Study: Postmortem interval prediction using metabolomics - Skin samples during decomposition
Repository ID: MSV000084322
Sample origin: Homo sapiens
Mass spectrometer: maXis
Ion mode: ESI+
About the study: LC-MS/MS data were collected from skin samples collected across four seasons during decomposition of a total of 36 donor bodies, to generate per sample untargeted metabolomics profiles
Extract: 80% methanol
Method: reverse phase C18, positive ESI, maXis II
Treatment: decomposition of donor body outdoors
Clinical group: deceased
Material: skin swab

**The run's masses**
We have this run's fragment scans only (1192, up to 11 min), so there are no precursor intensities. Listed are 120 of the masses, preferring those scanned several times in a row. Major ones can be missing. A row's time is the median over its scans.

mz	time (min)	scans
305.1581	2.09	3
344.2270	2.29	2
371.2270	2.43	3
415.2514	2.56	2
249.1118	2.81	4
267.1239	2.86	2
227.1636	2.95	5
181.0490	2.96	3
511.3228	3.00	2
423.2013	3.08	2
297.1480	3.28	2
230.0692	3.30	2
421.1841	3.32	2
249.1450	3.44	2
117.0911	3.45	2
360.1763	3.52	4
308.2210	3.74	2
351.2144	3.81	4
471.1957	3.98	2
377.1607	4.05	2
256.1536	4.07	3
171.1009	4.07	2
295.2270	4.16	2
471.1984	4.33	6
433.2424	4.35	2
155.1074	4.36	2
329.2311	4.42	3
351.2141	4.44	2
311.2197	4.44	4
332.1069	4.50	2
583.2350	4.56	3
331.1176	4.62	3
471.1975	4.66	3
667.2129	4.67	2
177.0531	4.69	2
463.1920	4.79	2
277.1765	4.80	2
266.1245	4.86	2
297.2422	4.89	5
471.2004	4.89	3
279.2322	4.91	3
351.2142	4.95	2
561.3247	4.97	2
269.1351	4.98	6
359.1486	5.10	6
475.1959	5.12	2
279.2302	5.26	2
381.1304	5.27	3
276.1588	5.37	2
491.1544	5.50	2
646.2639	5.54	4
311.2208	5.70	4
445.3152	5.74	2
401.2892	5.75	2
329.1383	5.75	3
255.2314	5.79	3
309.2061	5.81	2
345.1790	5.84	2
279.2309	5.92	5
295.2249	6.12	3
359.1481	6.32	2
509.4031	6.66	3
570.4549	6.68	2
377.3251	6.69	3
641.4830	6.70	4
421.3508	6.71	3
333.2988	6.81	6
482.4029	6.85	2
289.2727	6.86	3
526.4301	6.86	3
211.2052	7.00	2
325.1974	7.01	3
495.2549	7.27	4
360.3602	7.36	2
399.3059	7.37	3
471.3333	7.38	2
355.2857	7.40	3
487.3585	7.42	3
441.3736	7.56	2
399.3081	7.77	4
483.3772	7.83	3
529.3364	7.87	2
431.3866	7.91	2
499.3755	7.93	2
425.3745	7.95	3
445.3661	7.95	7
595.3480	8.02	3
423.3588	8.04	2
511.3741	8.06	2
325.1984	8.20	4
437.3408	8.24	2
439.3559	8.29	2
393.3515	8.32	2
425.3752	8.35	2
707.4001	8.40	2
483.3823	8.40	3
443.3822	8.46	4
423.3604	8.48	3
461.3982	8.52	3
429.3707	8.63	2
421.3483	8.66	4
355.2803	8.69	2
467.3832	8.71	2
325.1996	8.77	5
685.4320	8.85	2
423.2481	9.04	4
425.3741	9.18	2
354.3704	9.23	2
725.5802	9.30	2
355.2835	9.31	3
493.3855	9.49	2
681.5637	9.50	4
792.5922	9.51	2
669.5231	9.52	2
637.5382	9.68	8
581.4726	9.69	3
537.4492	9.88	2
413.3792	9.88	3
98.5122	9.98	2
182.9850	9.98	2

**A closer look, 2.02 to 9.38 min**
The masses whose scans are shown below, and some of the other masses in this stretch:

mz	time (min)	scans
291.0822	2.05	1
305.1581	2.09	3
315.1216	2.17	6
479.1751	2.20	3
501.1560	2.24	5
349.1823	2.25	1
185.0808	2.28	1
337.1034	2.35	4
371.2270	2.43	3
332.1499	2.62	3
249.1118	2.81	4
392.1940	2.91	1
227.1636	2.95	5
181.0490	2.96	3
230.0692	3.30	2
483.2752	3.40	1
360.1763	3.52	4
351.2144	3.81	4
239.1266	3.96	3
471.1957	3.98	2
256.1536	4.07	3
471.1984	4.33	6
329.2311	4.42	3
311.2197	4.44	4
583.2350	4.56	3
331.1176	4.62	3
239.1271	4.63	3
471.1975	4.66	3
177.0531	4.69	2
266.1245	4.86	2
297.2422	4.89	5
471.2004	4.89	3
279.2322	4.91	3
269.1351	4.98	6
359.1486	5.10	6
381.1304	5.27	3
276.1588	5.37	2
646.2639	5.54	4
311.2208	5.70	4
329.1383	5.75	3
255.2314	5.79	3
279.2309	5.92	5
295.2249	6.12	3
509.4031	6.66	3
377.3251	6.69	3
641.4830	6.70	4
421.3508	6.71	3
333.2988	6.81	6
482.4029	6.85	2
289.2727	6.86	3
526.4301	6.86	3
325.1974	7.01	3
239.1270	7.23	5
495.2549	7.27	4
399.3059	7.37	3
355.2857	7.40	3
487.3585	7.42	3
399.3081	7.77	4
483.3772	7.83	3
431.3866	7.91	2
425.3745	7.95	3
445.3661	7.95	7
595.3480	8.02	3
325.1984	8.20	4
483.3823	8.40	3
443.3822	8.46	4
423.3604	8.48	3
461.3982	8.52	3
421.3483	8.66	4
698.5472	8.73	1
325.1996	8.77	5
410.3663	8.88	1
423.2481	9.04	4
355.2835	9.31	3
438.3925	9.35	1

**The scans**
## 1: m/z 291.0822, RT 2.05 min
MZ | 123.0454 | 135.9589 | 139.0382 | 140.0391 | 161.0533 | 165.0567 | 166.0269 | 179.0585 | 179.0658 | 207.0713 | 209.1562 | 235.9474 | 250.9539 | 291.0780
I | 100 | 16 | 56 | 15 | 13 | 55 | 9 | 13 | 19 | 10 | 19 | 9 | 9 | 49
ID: The ion is C15H15O6+. This scan alone may not settle the call.

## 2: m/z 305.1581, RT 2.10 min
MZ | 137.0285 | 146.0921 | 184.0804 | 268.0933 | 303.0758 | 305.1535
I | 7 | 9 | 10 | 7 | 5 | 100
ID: Tentative composition C12H26NaO7+. Another ion of the same compound would help confirm this.

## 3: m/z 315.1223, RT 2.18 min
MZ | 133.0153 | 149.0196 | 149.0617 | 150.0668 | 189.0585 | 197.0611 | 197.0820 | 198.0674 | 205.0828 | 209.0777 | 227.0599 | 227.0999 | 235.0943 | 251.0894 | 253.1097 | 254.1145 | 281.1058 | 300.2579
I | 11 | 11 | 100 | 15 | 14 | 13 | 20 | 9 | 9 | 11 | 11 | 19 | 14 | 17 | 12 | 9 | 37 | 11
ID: Tentative composition C18H19O5+. This scan alone may not settle the call. Much of the strong signal is not assigned to this ion.

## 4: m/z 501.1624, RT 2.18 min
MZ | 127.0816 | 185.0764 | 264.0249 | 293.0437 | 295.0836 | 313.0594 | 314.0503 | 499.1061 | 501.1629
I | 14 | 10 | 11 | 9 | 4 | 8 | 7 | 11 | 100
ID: Tentative composition C20H30NaO13+. Another ion of the same compound would help confirm this.

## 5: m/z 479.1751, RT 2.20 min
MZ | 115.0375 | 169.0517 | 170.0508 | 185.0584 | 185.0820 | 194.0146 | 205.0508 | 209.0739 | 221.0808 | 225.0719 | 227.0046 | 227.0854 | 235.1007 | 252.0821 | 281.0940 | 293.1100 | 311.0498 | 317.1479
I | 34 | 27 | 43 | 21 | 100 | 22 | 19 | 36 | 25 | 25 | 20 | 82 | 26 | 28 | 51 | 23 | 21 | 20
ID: [M+H]+ of C20H30O13; probably Kelampayoside A, COc1cc(OC2OC(COC3OCC(O)(CO)C3O)C(O)C(O)C2O)cc(OC)c1OC or a near isomer. This scan alone may not settle the call. (p = 0.76).
Ranked candidates for C20H30O13 [M+H]+: 18% Kelampayoside A, COc1cc(OC2OC(COC3OCC(O)(CO)C3O)C(O)C(O)C2O)cc(OC)c1OC; 6% COc1cc(OC2OC(COC3OCC(O)C(O)C3O)C(O)C(O)C2O)cc(OC)c1OC; 76% something else
Peak formulas, by exact mass: 317.1479 C11H25O10+; 227.0854 C18H11+; 221.0808 C12H13O4+; 205.0508 C11H9O4+; 185.0820 C9H13O4+; 185.0584 C12H9O2+; 115.0375 C5H7O3+

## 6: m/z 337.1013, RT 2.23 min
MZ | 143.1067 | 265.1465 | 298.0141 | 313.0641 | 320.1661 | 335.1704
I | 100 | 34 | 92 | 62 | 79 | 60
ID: Tentative composition C18H18NaO5+. Another ion of the same compound would help confirm this.

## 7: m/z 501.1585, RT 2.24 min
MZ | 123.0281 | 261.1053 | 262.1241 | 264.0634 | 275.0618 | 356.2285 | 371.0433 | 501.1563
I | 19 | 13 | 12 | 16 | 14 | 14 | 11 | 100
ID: Elutes with scan 5, and the two masses fit one molecule, C20H30O13, as [M+H]+ there and [M+Na]+ here. The ion is then C20H30NaO13+.
Peak formulas, by exact mass: 501.1563 C20H30NaO13+ (precursor); 275.0618 C7H15O11+; 123.0281 C3H7O5+

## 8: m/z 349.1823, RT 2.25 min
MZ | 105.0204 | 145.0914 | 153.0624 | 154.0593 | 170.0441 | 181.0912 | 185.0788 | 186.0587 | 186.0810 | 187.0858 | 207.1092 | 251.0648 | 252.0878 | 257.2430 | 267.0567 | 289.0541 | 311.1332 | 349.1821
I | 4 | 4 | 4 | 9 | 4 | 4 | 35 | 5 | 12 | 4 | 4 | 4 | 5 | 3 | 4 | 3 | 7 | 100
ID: The ion is C14H30NaO8+. Another ion of the same compound would help confirm this.

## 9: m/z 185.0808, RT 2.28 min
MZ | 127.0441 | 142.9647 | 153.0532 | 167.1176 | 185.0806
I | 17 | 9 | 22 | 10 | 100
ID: Tentative composition C9H13O4+. Possibly formed in the source.

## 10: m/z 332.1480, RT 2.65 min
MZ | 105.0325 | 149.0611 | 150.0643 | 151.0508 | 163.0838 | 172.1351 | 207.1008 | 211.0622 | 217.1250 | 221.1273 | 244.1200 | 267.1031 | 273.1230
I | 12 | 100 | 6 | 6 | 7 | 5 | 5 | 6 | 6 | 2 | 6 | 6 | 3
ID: Best structure, with high confidence: Diethylene glycol dibenzoate, O=C(OCCOCCOC(=O)c1ccccc1)c1ccccc1 (C18H18O5, [M+NH4]+). (p = 0.94). Class: Benzene and substituted derivatives.
Ranked candidates for C18H18O5 [M+NH4]+: 94% Diethylene glycol dibenzoate, O=C(OCCOCCOC(=O)c1ccccc1)c1ccccc1; 6% something else
Peak formulas, by exact mass: 267.1031 C17H15O3+; 244.1200 C11H18NO5+ (C7H4 lost); 207.1008 C12H15O3+; 149.0611 C9H9O2+; 105.0325 C7H5O+ benzoyl

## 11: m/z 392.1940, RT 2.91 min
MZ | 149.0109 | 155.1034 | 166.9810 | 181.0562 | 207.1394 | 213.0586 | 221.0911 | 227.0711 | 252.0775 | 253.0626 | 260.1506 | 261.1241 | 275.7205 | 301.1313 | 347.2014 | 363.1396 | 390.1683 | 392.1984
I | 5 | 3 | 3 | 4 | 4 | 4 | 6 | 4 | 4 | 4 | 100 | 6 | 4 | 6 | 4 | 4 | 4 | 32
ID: Neutral losses: C5H8O4 to 260.1506. Candidate ion formulas, none certain: C23H26N3O3+ 0.08.

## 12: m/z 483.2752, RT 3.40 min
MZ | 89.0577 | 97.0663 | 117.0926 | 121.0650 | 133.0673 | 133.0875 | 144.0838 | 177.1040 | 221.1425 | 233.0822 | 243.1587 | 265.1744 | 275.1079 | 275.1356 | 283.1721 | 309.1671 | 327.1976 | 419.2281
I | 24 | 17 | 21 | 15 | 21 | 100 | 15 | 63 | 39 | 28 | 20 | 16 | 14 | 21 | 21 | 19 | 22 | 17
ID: Fragments with one fitting formula: 117.0926 C6H13O2+, 97.0663 C6H9O+.

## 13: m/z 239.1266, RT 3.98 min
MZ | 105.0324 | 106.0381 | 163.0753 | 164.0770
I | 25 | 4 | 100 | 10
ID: Likely formula C13H18O4 ([M+H]+, ion C13H19O4+). (p = 1.00). Class: Benzene and substituted derivatives.
Peak formulas, by exact mass: 163.0753 C10H11O2+ (C3H8O2 lost); 105.0324 C7H5O+

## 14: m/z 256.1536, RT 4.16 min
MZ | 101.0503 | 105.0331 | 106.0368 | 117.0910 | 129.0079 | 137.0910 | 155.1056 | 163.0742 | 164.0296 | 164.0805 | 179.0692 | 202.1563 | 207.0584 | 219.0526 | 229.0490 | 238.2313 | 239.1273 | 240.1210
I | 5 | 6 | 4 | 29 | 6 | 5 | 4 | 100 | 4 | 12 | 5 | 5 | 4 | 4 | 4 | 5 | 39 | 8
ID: Likely formula C13H18O4 ([M+NH4]+, ion C13H22NO4+). (p = 0.96). Class: Benzene and substituted derivatives.
Peak formulas, by exact mass: 240.1210 C12H18NO4+ (CH4 lost); 239.1273 C13H19O4+ (NH3 lost); 179.0692 C10H11O3+; 163.0742 C10H11O2+; 155.1056 C9H15O2+; 117.0910 C6H13O2+; 105.0331 C7H5O+

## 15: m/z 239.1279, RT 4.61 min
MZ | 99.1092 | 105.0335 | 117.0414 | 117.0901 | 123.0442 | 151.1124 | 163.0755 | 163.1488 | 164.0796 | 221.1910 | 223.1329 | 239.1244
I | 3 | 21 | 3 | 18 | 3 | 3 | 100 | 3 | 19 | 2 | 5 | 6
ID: Likely formula C13H18O4 ([M+H]+, ion C13H19O4+). (p = 0.98). Class: Benzene and substituted derivatives.
Peak formulas, by exact mass: 163.0755 C10H11O2+ (C3H8O2 lost); 117.0901 C6H13O2+; 105.0335 C7H5O+

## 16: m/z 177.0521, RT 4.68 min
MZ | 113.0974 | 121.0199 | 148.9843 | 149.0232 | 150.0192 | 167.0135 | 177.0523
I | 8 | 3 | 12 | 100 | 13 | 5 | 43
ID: Likely Monoethyl phthalate, CCOC(=O)c1ccccc1C(=O)O (C10H10O4, [M+H-H2O]+). This scan alone may not settle the call. (p = 0.86).
Ranked candidates for C10H10O4 [M+H-H2O]+: 86% Monoethyl phthalate, CCOC(=O)c1ccccc1C(=O)O; 14% something else
Peak formulas, by exact mass: 149.0232 C8H5O3+ (C2H4 lost)

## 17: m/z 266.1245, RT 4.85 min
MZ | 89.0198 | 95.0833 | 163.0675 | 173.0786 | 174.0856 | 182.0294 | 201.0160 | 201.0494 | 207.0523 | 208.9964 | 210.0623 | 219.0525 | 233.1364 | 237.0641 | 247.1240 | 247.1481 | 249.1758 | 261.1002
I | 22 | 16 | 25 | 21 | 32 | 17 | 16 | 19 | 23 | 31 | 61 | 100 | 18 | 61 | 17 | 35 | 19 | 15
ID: Neutral losses: C4H8 to 210.0623, C3H9N to 207.0523. Fragments with one fitting formula: 174.0856 C6H12N3O3+.

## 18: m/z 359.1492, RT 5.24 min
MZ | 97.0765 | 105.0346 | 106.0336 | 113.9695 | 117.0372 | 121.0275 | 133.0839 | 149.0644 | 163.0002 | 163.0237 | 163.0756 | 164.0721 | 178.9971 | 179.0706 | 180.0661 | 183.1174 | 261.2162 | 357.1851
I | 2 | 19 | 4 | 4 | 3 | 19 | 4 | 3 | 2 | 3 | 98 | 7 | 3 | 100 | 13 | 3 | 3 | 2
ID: Likely formula C20H22O6 ([M+H]+, ion C20H23O6+). (p = 0.90). Class: Benzene and substituted derivatives.
Peak formulas, by exact mass: 179.0706 C10H11O3+; 163.0756 C10H11O2+; 121.0275 C7H5O2+; 105.0346 C7H5O+

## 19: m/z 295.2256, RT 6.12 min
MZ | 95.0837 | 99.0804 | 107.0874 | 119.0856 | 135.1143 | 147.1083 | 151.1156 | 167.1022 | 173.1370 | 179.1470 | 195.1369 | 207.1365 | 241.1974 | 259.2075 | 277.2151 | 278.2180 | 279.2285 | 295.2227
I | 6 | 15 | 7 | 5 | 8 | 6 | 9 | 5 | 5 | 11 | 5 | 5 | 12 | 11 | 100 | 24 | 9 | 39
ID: The ion is C18H31O3+. (p = 1.00).
Peak formulas, by exact mass: 277.2151 C18H29O2+ (H2O lost); 259.2075 C18H27O+ (2 H2O lost); 241.1974 C18H25+ (3 H2O lost); 207.1365 C13H19O2+ (C5H12O lost); 195.1369 C12H19O2+; 119.0856 C9H11+; 107.0874 C8H11+; 99.0804 C6H11O+

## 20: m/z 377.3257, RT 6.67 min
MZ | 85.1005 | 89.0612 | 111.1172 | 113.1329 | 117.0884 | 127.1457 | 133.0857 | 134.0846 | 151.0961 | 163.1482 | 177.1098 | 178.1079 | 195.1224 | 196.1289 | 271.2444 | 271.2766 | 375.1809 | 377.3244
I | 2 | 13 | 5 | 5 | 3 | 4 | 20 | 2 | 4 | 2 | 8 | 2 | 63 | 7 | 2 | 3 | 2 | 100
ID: Likely formula C21H44O5 ([M+H]+, ion C21H45O5+). (p = 0.94). Class: Organooxygen compounds.
Ranked candidates for C21H44O5 [M+H]+: 43% 2-[2-[2-(2-tridecoxyethoxy)ethoxy]ethoxy]ethanol, CCCCCCCCCCCCCOCCOCCOCCOCCO; 5% 2-[2-[2-[2-(11-methyldodecoxy)ethoxy]ethoxy]ethoxy]ethanol, CC(C)CCCCCCCCCCOCCOCCOCCOCCO; 52% something else
Peak formulas, by exact mass: 377.3244 C21H45O5+ (precursor); 195.1224 C8H19O5+; 151.0961 C6H15O4+; 113.1329 C8H17+; 111.1172 C8H15+

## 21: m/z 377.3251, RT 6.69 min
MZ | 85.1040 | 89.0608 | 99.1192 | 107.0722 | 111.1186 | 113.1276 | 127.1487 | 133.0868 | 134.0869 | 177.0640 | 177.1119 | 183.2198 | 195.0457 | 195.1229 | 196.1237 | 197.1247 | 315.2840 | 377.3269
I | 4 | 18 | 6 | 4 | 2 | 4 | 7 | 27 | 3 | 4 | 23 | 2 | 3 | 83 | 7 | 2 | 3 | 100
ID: Likely formula C21H44O5 ([M+H]+, ion C21H45O5+). (p = 0.95). Class: Organooxygen compounds.
Ranked candidates for C21H44O5 [M+H]+: 43% 2-[2-[2-(2-tridecoxyethoxy)ethoxy]ethoxy]ethanol, CCCCCCCCCCCCCOCCOCCOCCOCCO; 5% 2-[2-[2-[2-(11-methyldodecoxy)ethoxy]ethoxy]ethoxy]ethanol, CC(C)CCCCCCCCCCOCCOCCOCCOCCO; 52% something else
Peak formulas, by exact mass: 377.3269 C21H45O5+ (precursor); 195.1229 C8H19O5+; 127.1487 C9H19+

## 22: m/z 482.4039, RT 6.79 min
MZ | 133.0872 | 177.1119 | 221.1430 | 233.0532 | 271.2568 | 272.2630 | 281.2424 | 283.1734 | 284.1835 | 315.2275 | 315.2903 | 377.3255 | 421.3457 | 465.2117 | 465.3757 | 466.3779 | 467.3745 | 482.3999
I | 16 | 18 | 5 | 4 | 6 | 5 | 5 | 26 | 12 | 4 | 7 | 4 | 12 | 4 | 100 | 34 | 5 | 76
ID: The ion is C25H56NO7+. (p = 0.94).
Peak formulas, by exact mass: 482.3999 C25H56NO7+ (precursor); 465.3757 C25H53O7+ (NH3 lost); 377.3255 C21H45O5+; 283.1734 C12H27O7+

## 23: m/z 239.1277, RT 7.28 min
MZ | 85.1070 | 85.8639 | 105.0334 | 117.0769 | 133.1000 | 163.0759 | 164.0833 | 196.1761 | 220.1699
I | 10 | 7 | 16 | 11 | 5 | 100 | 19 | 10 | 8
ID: Likely formula C13H18O4 ([M+H]+, ion C13H19O4+). (p = 0.96). Class: Benzene and substituted derivatives.
Peak formulas, by exact mass: 163.0759 C10H11O2+ (C3H8O2 lost); 133.1000 C10H13+; 105.0334 C7H5O+

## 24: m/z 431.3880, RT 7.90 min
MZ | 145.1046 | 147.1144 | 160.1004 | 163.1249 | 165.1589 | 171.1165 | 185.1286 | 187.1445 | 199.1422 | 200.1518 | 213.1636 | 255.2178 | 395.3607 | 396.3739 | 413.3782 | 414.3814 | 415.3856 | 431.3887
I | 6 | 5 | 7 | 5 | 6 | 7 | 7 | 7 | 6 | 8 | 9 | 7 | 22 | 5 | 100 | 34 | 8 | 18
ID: The ion is C29H51O2+. (p = 0.92).
Peak formulas, by exact mass: 431.3887 C29H51O2+ (precursor); 413.3782 C29H49O+ (H2O lost); 213.1636 C16H21+; 171.1165 C13H15+

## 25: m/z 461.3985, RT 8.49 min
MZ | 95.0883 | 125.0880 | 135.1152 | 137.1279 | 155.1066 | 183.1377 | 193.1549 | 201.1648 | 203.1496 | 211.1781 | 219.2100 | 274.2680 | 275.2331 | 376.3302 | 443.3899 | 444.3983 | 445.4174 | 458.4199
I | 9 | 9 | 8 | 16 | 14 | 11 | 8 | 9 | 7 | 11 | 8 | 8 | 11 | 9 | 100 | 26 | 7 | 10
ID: The ion is C30H53O3+. (p = 0.96).
Peak formulas, by exact mass: 443.3899 C30H51O2+ (H2O lost); 219.2100 C16H27+; 201.1648 C15H21+; 183.1377 C11H19O2+; 155.1066 C9H15O2+; 135.1152 C10H15+

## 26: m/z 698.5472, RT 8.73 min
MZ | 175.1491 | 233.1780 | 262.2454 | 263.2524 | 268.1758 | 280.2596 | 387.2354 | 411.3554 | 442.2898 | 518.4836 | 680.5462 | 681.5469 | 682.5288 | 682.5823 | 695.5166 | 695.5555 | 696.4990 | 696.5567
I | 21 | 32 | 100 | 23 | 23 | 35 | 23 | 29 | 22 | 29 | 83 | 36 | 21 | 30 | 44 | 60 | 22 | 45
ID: Tentative composition C40H76NO8+. This scan alone may not settle the call.

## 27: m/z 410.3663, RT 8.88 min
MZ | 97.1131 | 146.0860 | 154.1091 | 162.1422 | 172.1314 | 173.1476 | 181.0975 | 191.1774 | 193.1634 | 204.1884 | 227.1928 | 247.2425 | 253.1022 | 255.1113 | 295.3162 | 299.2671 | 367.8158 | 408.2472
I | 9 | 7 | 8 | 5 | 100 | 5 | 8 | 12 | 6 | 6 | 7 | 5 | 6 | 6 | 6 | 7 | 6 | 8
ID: Candidate ion formulas, none certain: C25H48NO3+ 0.09.

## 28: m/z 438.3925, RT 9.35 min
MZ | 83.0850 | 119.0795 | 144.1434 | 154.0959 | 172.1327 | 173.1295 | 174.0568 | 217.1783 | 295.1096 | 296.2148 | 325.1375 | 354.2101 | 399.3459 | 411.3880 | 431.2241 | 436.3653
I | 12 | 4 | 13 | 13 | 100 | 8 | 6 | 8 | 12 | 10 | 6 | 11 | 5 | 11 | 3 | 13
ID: Candidate ion formulas, none certain: C27H52NO3+ 0.53. Top candidate: [M+H]+ of C27H51NO3. If C27H52NO3+: fragments: 411.3880 C26H51O3+, 217.1783 C12H25O3+, 172.1327 C9H18NO2+, 83.0850 C6H11+.

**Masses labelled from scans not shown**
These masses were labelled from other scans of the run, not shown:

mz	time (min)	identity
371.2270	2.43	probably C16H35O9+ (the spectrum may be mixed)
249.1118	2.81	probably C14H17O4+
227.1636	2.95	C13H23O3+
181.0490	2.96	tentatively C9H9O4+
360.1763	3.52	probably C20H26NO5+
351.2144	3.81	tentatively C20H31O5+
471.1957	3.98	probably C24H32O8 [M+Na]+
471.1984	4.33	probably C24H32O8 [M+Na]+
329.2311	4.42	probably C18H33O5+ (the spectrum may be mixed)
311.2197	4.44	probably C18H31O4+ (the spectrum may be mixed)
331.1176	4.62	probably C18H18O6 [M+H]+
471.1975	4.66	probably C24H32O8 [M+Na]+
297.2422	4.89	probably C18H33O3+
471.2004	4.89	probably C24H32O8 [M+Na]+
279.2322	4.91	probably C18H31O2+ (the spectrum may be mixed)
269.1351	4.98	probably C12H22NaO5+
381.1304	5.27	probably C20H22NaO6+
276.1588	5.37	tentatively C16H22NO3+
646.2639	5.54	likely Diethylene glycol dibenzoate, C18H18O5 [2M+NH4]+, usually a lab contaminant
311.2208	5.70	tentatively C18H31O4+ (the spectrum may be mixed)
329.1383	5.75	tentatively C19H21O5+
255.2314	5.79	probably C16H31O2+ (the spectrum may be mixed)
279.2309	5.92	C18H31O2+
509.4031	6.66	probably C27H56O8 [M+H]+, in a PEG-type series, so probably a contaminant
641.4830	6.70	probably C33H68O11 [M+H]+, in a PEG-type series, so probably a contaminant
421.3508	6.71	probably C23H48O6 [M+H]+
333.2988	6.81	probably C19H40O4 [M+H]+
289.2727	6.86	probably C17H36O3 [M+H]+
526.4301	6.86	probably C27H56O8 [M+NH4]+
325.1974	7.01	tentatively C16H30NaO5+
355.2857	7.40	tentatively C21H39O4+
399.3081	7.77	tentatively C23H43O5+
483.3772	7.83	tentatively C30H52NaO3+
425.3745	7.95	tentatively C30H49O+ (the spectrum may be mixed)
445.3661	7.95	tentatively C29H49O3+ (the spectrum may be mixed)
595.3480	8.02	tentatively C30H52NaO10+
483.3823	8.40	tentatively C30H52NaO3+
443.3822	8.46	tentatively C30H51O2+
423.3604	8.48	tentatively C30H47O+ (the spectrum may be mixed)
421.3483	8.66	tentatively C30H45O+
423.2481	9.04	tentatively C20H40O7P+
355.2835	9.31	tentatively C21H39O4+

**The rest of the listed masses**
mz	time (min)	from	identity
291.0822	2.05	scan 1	probably C15H15O6+
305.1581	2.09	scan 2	tentatively C12H26NaO7+
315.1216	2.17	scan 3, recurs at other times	tentatively C18H19O5+ (the spectrum may be mixed) (perhaps background, or a peak's tail)
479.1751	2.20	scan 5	likely Kelampayoside A or an isomer, C20H30O13 [M+H]+
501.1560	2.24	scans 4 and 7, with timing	probably [M+Na]+ of the molecule that gives 479.1751 (likely Kelampayoside A or an isomer)
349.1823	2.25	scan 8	probably C14H30NaO8+
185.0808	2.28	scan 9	tentatively C9H13O4+
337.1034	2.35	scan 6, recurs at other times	tentatively C18H18NaO5+ (perhaps background, or a peak's tail)
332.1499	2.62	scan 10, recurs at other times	Diethylene glycol dibenzoate, C18H18O5 [M+NH4]+, usually a lab contaminant (perhaps background, or a peak's tail)
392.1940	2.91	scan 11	not assigned
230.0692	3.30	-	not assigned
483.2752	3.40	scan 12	not assigned
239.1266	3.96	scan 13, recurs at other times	probably C13H18O4 [M+H]+ (perhaps background, or a peak's tail)
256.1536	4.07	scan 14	probably C13H18O4 [M+NH4]+
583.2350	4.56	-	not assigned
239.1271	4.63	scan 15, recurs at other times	probably C13H18O4 [M+H]+ (perhaps background, or a peak's tail)
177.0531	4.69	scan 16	likely Monoethyl phthalate, C10H10O4 [M+H-H2O]+, usually a lab contaminant
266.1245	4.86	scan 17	not assigned
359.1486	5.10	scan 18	probably C20H22O6 [M+H]+
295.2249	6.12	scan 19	C18H31O3+
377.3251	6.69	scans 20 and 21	probably C21H44O5 [M+H]+
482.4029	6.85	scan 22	C25H56NO7+
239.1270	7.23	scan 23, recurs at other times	probably C13H18O4 [M+H]+ (perhaps background, or a peak's tail)
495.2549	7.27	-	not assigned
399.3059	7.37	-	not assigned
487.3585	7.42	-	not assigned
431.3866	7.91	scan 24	C29H51O2+
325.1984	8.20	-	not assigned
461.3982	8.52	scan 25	C30H53O3+
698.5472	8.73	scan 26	tentatively C40H76NO8+
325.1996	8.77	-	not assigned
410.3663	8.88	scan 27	not assigned
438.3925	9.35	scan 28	not assigned

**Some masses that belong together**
- At 2.20 min, 2 masses probably come from one molecule, likely Kelampayoside A or an isomer (C20H30O13): 479.1751 [M+H]+ and 501.1560 [M+Na]+.